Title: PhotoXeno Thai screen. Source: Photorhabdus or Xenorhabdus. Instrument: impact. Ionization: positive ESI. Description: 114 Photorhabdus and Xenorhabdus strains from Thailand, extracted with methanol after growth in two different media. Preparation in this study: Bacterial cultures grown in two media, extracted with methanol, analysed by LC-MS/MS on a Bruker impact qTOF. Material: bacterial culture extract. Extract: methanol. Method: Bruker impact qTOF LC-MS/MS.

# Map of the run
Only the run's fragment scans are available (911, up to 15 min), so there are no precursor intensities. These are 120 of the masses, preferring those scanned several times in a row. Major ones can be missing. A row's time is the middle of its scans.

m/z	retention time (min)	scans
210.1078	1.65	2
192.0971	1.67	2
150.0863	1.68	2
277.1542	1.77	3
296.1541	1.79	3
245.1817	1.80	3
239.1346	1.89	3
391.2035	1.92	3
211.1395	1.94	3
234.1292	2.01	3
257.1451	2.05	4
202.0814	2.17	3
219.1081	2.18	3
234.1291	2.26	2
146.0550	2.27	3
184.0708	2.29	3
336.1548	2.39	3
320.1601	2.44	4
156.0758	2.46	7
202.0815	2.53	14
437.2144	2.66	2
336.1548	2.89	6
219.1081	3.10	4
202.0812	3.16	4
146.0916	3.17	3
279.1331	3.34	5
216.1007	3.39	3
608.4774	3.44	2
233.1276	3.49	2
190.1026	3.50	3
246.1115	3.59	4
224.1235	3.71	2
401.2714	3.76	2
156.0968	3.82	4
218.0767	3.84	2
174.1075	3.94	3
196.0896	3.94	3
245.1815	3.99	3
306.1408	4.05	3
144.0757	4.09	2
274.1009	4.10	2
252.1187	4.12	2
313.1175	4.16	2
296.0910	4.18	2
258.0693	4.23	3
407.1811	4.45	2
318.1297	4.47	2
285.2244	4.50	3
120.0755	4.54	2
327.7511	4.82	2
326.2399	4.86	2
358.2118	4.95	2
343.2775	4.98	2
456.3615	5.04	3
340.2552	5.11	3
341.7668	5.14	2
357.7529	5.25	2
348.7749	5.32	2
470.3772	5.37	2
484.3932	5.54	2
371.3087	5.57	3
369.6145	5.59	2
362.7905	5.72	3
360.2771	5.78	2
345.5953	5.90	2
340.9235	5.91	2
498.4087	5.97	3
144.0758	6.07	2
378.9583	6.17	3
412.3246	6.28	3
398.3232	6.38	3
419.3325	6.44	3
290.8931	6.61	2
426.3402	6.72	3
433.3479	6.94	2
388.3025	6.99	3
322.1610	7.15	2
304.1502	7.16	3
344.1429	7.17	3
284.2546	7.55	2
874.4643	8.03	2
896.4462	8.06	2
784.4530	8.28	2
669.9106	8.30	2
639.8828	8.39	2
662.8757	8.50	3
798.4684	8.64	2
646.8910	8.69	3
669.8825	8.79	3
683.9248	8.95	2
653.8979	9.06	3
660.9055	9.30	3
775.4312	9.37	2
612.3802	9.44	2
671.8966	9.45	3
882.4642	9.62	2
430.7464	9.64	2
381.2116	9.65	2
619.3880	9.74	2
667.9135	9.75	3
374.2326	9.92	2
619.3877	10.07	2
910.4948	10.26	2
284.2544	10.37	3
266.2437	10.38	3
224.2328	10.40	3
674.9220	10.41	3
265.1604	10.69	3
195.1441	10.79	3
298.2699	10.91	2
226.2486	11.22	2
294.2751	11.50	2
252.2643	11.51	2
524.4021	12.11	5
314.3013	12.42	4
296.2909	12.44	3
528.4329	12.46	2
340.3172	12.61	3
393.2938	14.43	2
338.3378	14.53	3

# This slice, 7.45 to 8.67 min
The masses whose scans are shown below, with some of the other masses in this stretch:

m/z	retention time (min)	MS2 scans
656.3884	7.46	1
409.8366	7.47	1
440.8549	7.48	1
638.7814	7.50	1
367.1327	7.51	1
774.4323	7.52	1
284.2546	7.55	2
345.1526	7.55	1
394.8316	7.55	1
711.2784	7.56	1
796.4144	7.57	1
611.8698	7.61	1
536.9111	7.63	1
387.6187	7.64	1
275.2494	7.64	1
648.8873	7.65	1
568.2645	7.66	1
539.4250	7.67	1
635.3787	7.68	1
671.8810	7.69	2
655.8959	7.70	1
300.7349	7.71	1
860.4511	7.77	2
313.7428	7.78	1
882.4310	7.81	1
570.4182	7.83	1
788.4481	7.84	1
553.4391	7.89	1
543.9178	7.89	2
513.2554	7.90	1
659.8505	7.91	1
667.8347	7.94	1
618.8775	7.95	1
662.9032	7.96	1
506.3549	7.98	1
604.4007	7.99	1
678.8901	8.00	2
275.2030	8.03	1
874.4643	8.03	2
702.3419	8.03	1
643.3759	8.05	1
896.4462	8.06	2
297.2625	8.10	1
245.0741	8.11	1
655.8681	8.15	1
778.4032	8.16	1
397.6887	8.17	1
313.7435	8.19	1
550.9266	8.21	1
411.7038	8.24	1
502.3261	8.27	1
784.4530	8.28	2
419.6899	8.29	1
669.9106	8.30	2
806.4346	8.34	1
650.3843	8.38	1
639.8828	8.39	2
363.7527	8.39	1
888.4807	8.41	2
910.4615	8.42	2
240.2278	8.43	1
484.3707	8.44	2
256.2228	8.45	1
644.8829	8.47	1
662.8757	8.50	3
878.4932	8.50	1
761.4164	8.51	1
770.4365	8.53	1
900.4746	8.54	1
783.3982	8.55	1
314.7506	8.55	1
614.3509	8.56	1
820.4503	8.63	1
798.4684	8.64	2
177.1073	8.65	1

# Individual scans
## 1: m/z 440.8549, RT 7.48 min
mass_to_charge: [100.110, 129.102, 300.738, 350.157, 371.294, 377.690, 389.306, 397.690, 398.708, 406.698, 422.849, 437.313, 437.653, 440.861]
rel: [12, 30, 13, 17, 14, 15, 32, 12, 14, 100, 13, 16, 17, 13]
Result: Small ions: 100.110 C6H14N+.

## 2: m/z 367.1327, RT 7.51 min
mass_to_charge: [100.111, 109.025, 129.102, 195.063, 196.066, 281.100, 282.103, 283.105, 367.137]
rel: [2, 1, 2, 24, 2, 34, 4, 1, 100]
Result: Ion formula C16H24NaO8+; adduct and structure open. Confidence 0.97.

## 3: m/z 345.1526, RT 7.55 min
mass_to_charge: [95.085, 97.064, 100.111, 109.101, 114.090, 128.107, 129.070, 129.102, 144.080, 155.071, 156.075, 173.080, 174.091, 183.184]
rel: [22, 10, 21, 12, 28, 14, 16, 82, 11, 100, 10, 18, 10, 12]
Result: Small ions: 109.101 C8H13+, 100.111 C6H14N+. Formula candidates: C17H21N4O4+ 0.21.

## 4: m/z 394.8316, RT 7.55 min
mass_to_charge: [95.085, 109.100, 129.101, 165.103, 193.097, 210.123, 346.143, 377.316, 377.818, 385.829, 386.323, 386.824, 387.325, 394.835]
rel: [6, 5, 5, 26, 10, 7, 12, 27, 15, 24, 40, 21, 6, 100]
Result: Unassigned.

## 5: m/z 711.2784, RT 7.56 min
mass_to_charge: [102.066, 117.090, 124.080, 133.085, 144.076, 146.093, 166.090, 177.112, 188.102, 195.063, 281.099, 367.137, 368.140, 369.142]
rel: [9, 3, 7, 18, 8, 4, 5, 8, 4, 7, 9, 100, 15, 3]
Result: Best ion formula, uncertain: C32H48NaO16+. Confidence 0.80.
Fragment ions: 133.085 C6H13O3+; 177.112 C8H17O4+

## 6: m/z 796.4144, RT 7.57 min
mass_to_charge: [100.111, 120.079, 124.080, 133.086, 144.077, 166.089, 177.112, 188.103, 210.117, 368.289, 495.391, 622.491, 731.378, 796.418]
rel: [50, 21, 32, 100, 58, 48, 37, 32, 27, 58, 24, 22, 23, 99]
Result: Ion C38H59N7NaO10+, likely [M+Na]+ of C38H59N7O10; structure open. Another ion of the same compound would help confirm this. Confidence 0.72.
Fragment ions: 100.111 C6H14N+; 210.117 C5H16N5O4+; 796.418 precursor

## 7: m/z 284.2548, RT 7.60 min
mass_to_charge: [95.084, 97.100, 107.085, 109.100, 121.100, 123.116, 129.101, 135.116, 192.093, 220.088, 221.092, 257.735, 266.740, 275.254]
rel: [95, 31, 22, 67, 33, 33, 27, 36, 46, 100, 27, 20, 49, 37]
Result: Small ions: 97.100 C7H13+.

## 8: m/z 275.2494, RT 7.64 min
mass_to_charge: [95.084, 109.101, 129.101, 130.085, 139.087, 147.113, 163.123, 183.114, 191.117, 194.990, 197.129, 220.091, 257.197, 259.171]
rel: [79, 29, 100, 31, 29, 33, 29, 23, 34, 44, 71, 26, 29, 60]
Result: Small ions: 109.101 C8H13+.

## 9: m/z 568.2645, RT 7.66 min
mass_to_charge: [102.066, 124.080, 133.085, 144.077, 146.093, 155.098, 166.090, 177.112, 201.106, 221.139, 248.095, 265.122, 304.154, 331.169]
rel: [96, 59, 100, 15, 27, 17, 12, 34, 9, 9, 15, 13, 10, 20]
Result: Unknown.

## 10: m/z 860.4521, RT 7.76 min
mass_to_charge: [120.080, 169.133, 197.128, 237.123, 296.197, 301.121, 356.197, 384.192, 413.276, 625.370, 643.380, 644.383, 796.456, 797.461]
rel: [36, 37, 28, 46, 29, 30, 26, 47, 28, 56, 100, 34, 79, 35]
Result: Ion C42H66N7O10S+, likely [M+H]+ of C42H65N7O10S; structure open. Confidence 0.84.
Fragment ions: 120.080 C8H10N+; 169.133 C9H17N2O+; 197.128 C10H17N2O2+

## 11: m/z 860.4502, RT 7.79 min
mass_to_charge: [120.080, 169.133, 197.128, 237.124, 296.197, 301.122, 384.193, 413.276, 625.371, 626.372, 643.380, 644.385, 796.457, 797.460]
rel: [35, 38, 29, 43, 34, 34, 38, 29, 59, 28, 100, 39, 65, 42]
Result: Ion C42H66N7O10S+, likely [M+H]+ of C42H65N7O10S; structure open. Confidence 0.84.
Fragment ions: 120.080 C8H10N+; 169.133 C9H17N2O+; 197.128 C10H17N2O2+

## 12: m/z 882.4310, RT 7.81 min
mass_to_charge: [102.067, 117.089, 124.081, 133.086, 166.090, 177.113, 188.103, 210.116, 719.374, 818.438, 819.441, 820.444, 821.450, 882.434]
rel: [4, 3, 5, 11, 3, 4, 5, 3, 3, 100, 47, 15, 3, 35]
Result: Appears at about the same time as scan 10, and the two masses fit one molecule, C42H65N7O10S, as [M+H]+ there and [M+Na]+ here. So this ion is probably C42H65N7NaO10S+.

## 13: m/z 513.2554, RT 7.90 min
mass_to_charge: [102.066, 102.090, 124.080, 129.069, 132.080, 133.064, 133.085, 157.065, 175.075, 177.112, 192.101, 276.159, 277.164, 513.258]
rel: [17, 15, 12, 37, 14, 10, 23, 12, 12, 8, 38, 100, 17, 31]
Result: Ion C28H37N2O7+, likely [M+H]+ of C28H36N2O7; structure open. Confidence 0.79.
Fragment ions: 102.090 C5H12NO+; 129.069 C10H9+; 132.080 C9H10N+; 133.064 C9H9O+; 157.065 C11H9O+; 175.075 C11H11O2+; 192.101 C11H14NO2+; 276.159 C16H22NO3+; 513.258 precursor

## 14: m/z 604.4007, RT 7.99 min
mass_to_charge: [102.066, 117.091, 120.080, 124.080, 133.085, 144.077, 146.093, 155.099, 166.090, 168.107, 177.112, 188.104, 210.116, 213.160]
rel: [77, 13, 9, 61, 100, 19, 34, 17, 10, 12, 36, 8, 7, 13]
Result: Ion C32H54N5O6+, likely [M+H]+ of C32H53N5O6; structure open. This scan alone may not settle the call. Confidence 0.87.
Fragment ions: 102.066 C3H8N3O+; 117.091 C6H13O2+; 120.080 C8H10N+; 144.077 C5H10N3O2+; 210.116 C5H16N5O4+; 213.160 C11H21N2O2+

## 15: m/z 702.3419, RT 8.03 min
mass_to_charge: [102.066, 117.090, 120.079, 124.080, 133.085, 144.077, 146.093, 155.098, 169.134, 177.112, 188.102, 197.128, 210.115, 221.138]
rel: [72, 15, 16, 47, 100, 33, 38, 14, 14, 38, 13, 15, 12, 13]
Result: Formula candidates: C41H47F3N3O4+ 0.83. Top candidate: [M+H]+ of C41H46F3N3O4. If C41H47F3N3O4+: peaks explained: 188.102 C7H14N3O3+, 169.134 C9H17N2O+, 117.090 C6H13O2+, 102.066 C3H8N3O+.

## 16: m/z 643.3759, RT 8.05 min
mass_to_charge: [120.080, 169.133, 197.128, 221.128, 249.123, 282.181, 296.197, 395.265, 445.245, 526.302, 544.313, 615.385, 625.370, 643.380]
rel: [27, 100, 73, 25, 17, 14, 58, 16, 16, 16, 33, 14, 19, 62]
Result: Ion C33H51N6O7+, likely [M+H]+ of C33H50N6O7; structure open. Confidence 1.00. Likely class: Carboxylic acids and derivatives.
Fragment ions: 120.080 C8H10N+; 169.133 C9H17N2O+; 197.128 C10H17N2O2+; 221.128 C12H17N2O2+; 445.245 C23H33N4O5+; 526.302 C28H40N5O5+; 544.313 C28H42N5O6+ loss of C5H9NO; 615.385 C32H51N6O6+ loss of CO; 625.370 C33H49N6O6+ loss of H2O; 643.380 precursor

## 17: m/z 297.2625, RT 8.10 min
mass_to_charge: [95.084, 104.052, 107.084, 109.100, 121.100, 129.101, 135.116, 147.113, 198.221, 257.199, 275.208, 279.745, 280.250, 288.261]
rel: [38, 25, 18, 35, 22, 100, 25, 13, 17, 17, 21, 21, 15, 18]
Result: Formula candidates: C16H33N4O+ 0.12.

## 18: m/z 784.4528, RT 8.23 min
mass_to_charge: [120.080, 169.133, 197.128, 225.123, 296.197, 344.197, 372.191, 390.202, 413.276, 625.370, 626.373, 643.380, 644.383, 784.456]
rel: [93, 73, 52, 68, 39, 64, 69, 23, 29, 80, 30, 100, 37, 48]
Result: [M+H]+ of C40H61N7O9; probably Xentrivalpeptide B, CC(=O)NC(C(=O)NC1C(=O)NC(Cc2ccccc2)C(=O)N2CCCC2C(=O)NC(C(C)C)C(=O)NC(C(C)C)C(=O)NC(C(C)C)C(=O)OC1C)C(C)C or a near isomer. Confidence 0.72. Likely class: Peptidomimetics.
Fragment ions: 120.080 C8H10N+; 169.133 C9H17N2O+; 197.128 C10H17N2O2+; 225.123 C11H17N2O3+; 784.456 precursor

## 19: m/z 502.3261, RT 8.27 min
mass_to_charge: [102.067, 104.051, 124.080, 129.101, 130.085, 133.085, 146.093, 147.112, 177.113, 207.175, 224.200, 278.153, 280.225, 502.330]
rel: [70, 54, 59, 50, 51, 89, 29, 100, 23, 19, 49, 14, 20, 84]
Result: Ion C25H48N3O5S+, likely [M+H]+ of C25H47N3O5S; structure open. Confidence 0.79. Likely class: Carboxylic acids and derivatives.
Structure candidates for C25H47N3O5S [M+H]+, most likely first: CCCCC=CCCCCCC(O)CC(=O)NC(CCSC)C(=O)NC(CCCCN)C(=O)O (in silico): 10%; none of these: 90%
Fragment ions: 104.051 C4H10NS+; 129.101 C6H13N2O+; 130.085 C6H12NO2+; 147.112 C6H15N2O2+; 207.175 C14H23O+; 224.200 C14H26NO+; 278.153 C11H24N3O3S+; 280.225 C17H30NO2+; 502.330 precursor

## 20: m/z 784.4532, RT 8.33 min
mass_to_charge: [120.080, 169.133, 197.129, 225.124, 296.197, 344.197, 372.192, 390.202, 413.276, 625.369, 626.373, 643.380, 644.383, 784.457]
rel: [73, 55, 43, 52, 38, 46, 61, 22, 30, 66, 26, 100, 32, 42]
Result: [M+H]+ of C40H61N7O9; probably Xentrivalpeptide B, CC(=O)NC(C(=O)NC1C(=O)NC(Cc2ccccc2)C(=O)N2CCCC2C(=O)NC(C(C)C)C(=O)NC(C(C)C)C(=O)NC(C(C)C)C(=O)OC1C)C(C)C or a near isomer. Confidence 0.72. Likely class: Peptidomimetics.
Fragment ions: 120.080 C8H10N+; 169.133 C9H17N2O+; 197.129 C10H17N2O2+; 784.457 precursor

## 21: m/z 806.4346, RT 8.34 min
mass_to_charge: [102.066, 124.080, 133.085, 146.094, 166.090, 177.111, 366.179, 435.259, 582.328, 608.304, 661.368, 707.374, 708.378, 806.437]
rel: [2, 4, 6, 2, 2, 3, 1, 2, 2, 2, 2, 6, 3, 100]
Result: Elutes with scan 18, and together they fit one molecule, C40H61N7O9, as [M+H]+ there and [M+Na]+ here. Tentatively Xentrivalpeptide B, CC(=O)NC(C(=O)NC1C(=O)NC(Cc2ccccc2)C(=O)N2CCCC2C(=O)NC(C(C)C)C(=O)NC(C(C)C)C(=O)NC(C(C)C)C(=O)OC1C)C(C)C or a related isomer (C40H61N7O9, [M+Na]+). Confidence 0.67. Likely class: Peptidomimetics. Another ion of the same compound would help confirm this.
Fragment ions: 102.066 C3H8N3O+; 806.437 precursor

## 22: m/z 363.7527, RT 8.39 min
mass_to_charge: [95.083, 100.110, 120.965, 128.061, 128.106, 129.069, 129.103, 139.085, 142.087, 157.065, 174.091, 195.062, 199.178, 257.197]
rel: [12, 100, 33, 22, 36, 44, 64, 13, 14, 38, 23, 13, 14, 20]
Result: Small ions: 100.110 C6H14N+.

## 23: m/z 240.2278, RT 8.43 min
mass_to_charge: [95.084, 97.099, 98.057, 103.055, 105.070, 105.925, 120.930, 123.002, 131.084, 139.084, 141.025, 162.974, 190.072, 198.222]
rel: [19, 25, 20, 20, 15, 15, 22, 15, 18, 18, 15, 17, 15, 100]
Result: Best ion formula, uncertain: C15H30NO+. This scan alone may not settle the call. Some main peaks are unassigned, so the spectrum may be mixed.

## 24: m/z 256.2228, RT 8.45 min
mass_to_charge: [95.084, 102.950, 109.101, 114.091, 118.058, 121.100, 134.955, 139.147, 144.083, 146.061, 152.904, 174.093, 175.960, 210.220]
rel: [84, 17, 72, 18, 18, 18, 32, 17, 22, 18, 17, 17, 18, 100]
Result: Formula candidates: C15H30NO2+ 0.16.

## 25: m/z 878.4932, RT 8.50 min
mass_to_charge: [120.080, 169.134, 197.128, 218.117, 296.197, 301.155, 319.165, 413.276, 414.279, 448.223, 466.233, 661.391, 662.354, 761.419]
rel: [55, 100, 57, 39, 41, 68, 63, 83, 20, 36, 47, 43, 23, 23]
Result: Ion formula C46H68N7O10+; adduct and structure open. Confidence 0.90.
Fragment ions: 120.080 C8H10N+; 169.134 C9H17N2O+; 197.128 C10H17N2O2+; 218.117 C13H16NO2+

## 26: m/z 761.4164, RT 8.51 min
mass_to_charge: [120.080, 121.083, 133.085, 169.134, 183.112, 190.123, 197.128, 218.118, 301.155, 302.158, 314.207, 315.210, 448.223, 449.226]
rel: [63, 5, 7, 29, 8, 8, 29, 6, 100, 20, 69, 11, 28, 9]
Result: Tentative: xentrivalpeptide Q (C41H56N6O8, [M+H]+), c1ccccc1CC1NC(=O)C(NC(=O)C(NC(=O)Cc2ccccc2)C(C)C)C(C)OC(=O)C(C(C)C)NC(=O)C(C(C)C)NC(=O)C2CCCN2C1=O, or a close isomer.
Fragment ions: 120.080 C8H10N+; 169.134 C9H17N2O+; 190.123 C12H16NO+; 197.128 C10H17N2O2+; 218.118 C13H16NO2+

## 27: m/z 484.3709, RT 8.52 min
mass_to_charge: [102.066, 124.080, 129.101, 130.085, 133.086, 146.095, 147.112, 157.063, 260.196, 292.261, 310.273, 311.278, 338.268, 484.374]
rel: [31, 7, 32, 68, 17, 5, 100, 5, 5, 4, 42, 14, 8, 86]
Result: Ion C26H50N3O5+, likely [M+H]+ of C26H49N3O5; structure open. Confidence 0.82.
Fragment ions: 102.066 C3H8N3O+; 129.101 C6H13N2O+; 130.085 C6H12NO2+; 146.095 C10H12N+; 147.112 C6H15N2O2+; 157.063 C11H9O+; 260.196 C12H26N3O3+; 310.273 C19H36NO2+; 338.268 C20H36NO3+; 484.374 precursor

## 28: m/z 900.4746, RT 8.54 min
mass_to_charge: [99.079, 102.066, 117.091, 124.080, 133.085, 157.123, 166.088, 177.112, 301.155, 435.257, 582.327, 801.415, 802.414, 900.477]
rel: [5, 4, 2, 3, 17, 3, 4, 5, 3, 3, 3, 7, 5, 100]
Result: Best ion formula, uncertain: C46H67N7NaO10+. This scan alone may not settle the call. Confidence 0.69.
Fragment ions: 99.079 C6H11O+; 102.066 C3H8N3O+; 117.091 C6H13O2+; 157.123 C9H17O2+; 900.477 precursor

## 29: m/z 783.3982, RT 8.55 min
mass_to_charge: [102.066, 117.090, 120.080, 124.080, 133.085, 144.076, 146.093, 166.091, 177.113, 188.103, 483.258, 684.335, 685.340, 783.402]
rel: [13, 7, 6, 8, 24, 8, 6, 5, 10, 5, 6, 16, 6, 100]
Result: Elutes with scan 26, and the two masses fit one molecule, C41H56N6O8, as [M+H]+ there and [M+Na]+ here. Tentatively xentrivalpeptide Q, CC(C)C(NC(=O)Cc1ccccc1)C(=O)NC1C(=O)NC(Cc2ccccc2)C(=O)N2CCCC2C(=O)NC(C(C)C)C(=O)NC(C(C)C)C(=O)OC1C or a related isomer (C41H56N6O8, [M+Na]+). Another ion of the same compound would help confirm this. Confidence 0.67.
Fragment ions: 102.066 C3H8N3O+; 117.090 C6H13O2+; 120.080 C8H10N+; 783.402 precursor

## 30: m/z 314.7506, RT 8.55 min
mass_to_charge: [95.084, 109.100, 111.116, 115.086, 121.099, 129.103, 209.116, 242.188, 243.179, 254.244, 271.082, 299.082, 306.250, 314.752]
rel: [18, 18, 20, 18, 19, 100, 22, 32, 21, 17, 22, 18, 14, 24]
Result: Small ions: 111.116 C8H15+.

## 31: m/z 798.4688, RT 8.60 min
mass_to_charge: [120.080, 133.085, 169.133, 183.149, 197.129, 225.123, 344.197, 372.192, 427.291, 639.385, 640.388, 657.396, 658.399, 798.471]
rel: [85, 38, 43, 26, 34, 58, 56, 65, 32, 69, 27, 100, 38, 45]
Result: Tentatively Xentrivalpeptide C, CCC(=O)NC(C(=O)NC1C(=O)NC(Cc2ccccc2)C(=O)N2CCCC2C(=O)NC(C(C)C)C(=O)NC(C(C)C)C(=O)NC(C(C)C)C(=O)OC1C)C(C)C or a related isomer (C41H63N7O9, [M+H]+). This scan alone may not settle the call. Confidence 0.51.
Structure candidates for C41H63N7O9 [M+H]+, most likely first: Xentrivalpeptide C, CCC(=O)NC(C(=O)NC1C(=O)NC(Cc2ccccc2)C(=O)N2CCCC2C(=O)NC(C(C)C)C(=O)NC(C(C)C)C(=O)NC(C(C)C)C(=O)OC1C)C(C)C: 23%; none of these: 77%
Fragment ions: 120.080 C8H10N+; 169.133 C9H17N2O+; 183.149 C10H19N2O+; 197.129 C10H17N2O2+; 798.471 precursor

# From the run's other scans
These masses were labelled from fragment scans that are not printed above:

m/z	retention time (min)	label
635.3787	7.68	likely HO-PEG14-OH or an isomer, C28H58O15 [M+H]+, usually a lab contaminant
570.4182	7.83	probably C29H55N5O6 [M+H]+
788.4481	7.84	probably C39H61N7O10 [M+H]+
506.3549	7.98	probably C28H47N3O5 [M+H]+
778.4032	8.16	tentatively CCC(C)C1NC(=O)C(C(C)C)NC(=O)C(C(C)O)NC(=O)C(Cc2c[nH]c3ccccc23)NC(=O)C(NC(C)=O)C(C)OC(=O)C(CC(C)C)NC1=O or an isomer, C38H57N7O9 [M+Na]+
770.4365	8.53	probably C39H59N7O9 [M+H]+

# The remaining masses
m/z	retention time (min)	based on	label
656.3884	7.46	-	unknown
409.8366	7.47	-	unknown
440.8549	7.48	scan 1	unknown
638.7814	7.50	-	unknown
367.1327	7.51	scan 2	C16H24NaO8+
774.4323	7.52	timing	probably [M+H]+ of the molecule that gives 796.4144 (C38H59N7O10)
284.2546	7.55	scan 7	unknown
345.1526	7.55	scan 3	unknown
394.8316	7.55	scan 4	unknown
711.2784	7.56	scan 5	tentatively C32H48NaO16+
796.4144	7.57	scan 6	probably C38H59N7O10 [M+Na]+
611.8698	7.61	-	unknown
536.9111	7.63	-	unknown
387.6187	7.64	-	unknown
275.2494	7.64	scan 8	unknown
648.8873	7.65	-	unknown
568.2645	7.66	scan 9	unknown
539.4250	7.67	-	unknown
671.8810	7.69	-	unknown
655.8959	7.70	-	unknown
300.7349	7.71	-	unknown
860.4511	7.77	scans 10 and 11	probably C42H65N7O10S [M+H]+
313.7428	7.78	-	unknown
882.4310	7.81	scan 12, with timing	probably [M+Na]+ of the molecule that gives 860.4511 (C42H65N7O10S)
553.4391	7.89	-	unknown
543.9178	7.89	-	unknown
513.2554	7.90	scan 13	probably C28H36N2O7 [M+H]+
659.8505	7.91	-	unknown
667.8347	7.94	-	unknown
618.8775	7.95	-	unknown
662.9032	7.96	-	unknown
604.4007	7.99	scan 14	probably C32H53N5O6 [M+H]+
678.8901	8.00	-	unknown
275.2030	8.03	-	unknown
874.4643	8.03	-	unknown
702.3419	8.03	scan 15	unknown
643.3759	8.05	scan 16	probably C33H50N6O7 [M+H]+
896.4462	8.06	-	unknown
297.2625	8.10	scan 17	unknown
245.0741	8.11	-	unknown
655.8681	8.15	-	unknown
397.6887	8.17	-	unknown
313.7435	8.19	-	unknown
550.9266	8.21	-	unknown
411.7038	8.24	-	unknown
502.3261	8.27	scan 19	probably C25H47N3O5S [M+H]+
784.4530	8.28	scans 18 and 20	likely Xentrivalpeptide B or an isomer, C40H61N7O9 [M+H]+
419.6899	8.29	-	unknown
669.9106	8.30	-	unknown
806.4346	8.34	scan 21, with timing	probably [M+Na]+ of the molecule that gives 784.4530 (likely Xentrivalpeptide B or an isomer)
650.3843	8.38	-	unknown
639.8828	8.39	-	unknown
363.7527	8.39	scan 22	unknown
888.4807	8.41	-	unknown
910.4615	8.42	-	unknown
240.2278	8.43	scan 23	tentatively C15H30NO+ (the spectrum may be mixed)
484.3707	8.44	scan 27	probably C26H49N3O5 [M+H]+
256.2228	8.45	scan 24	unknown
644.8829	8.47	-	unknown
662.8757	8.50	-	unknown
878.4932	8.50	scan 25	C46H68N7O10+
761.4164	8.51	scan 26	tentatively xentrivalpeptide Q or an isomer, C41H56N6O8 [M+H]+
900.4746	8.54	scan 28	tentatively C46H67N7NaO10+
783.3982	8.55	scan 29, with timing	probably [M+Na]+ of the molecule that gives 761.4164 (tentatively xentrivalpeptide Q or an isomer)
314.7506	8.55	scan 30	unknown
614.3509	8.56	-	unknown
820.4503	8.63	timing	probably [M+Na]+ of the molecule that gives 798.4684 (tentatively Xentrivalpeptide C or an isomer)
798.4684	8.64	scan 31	tentatively Xentrivalpeptide C or an isomer, C41H63N7O9 [M+H]+
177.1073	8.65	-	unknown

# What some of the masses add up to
- At 7.57 min, 2 masses probably come from one molecule, C38H59N7O10: 796.4144 [M+Na]+ and 774.4323 [M+H]+.
- At 7.77 min, 2 masses probably come from one molecule, C42H65N7O10S: 860.4511 [M+H]+ and 882.4310 [M+Na]+.
- At 8.28 min, 2 masses probably come from one molecule, likely Xentrivalpeptide B or an isomer (C40H61N7O9): 784.4530 [M+H]+ and 806.4346 [M+Na]+.
- At 8.51 min, 2 masses probably come from one molecule, tentatively xentrivalpeptide Q or an isomer (C41H56N6O8): 761.4164 [M+H]+ and 783.3982 [M+Na]+.
- At 8.64 min, 2 masses probably come from one molecule, tentatively Xentrivalpeptide C or an isomer (C41H63N7O9): 798.4684 [M+H]+ and 820.4503 [M+Na]+.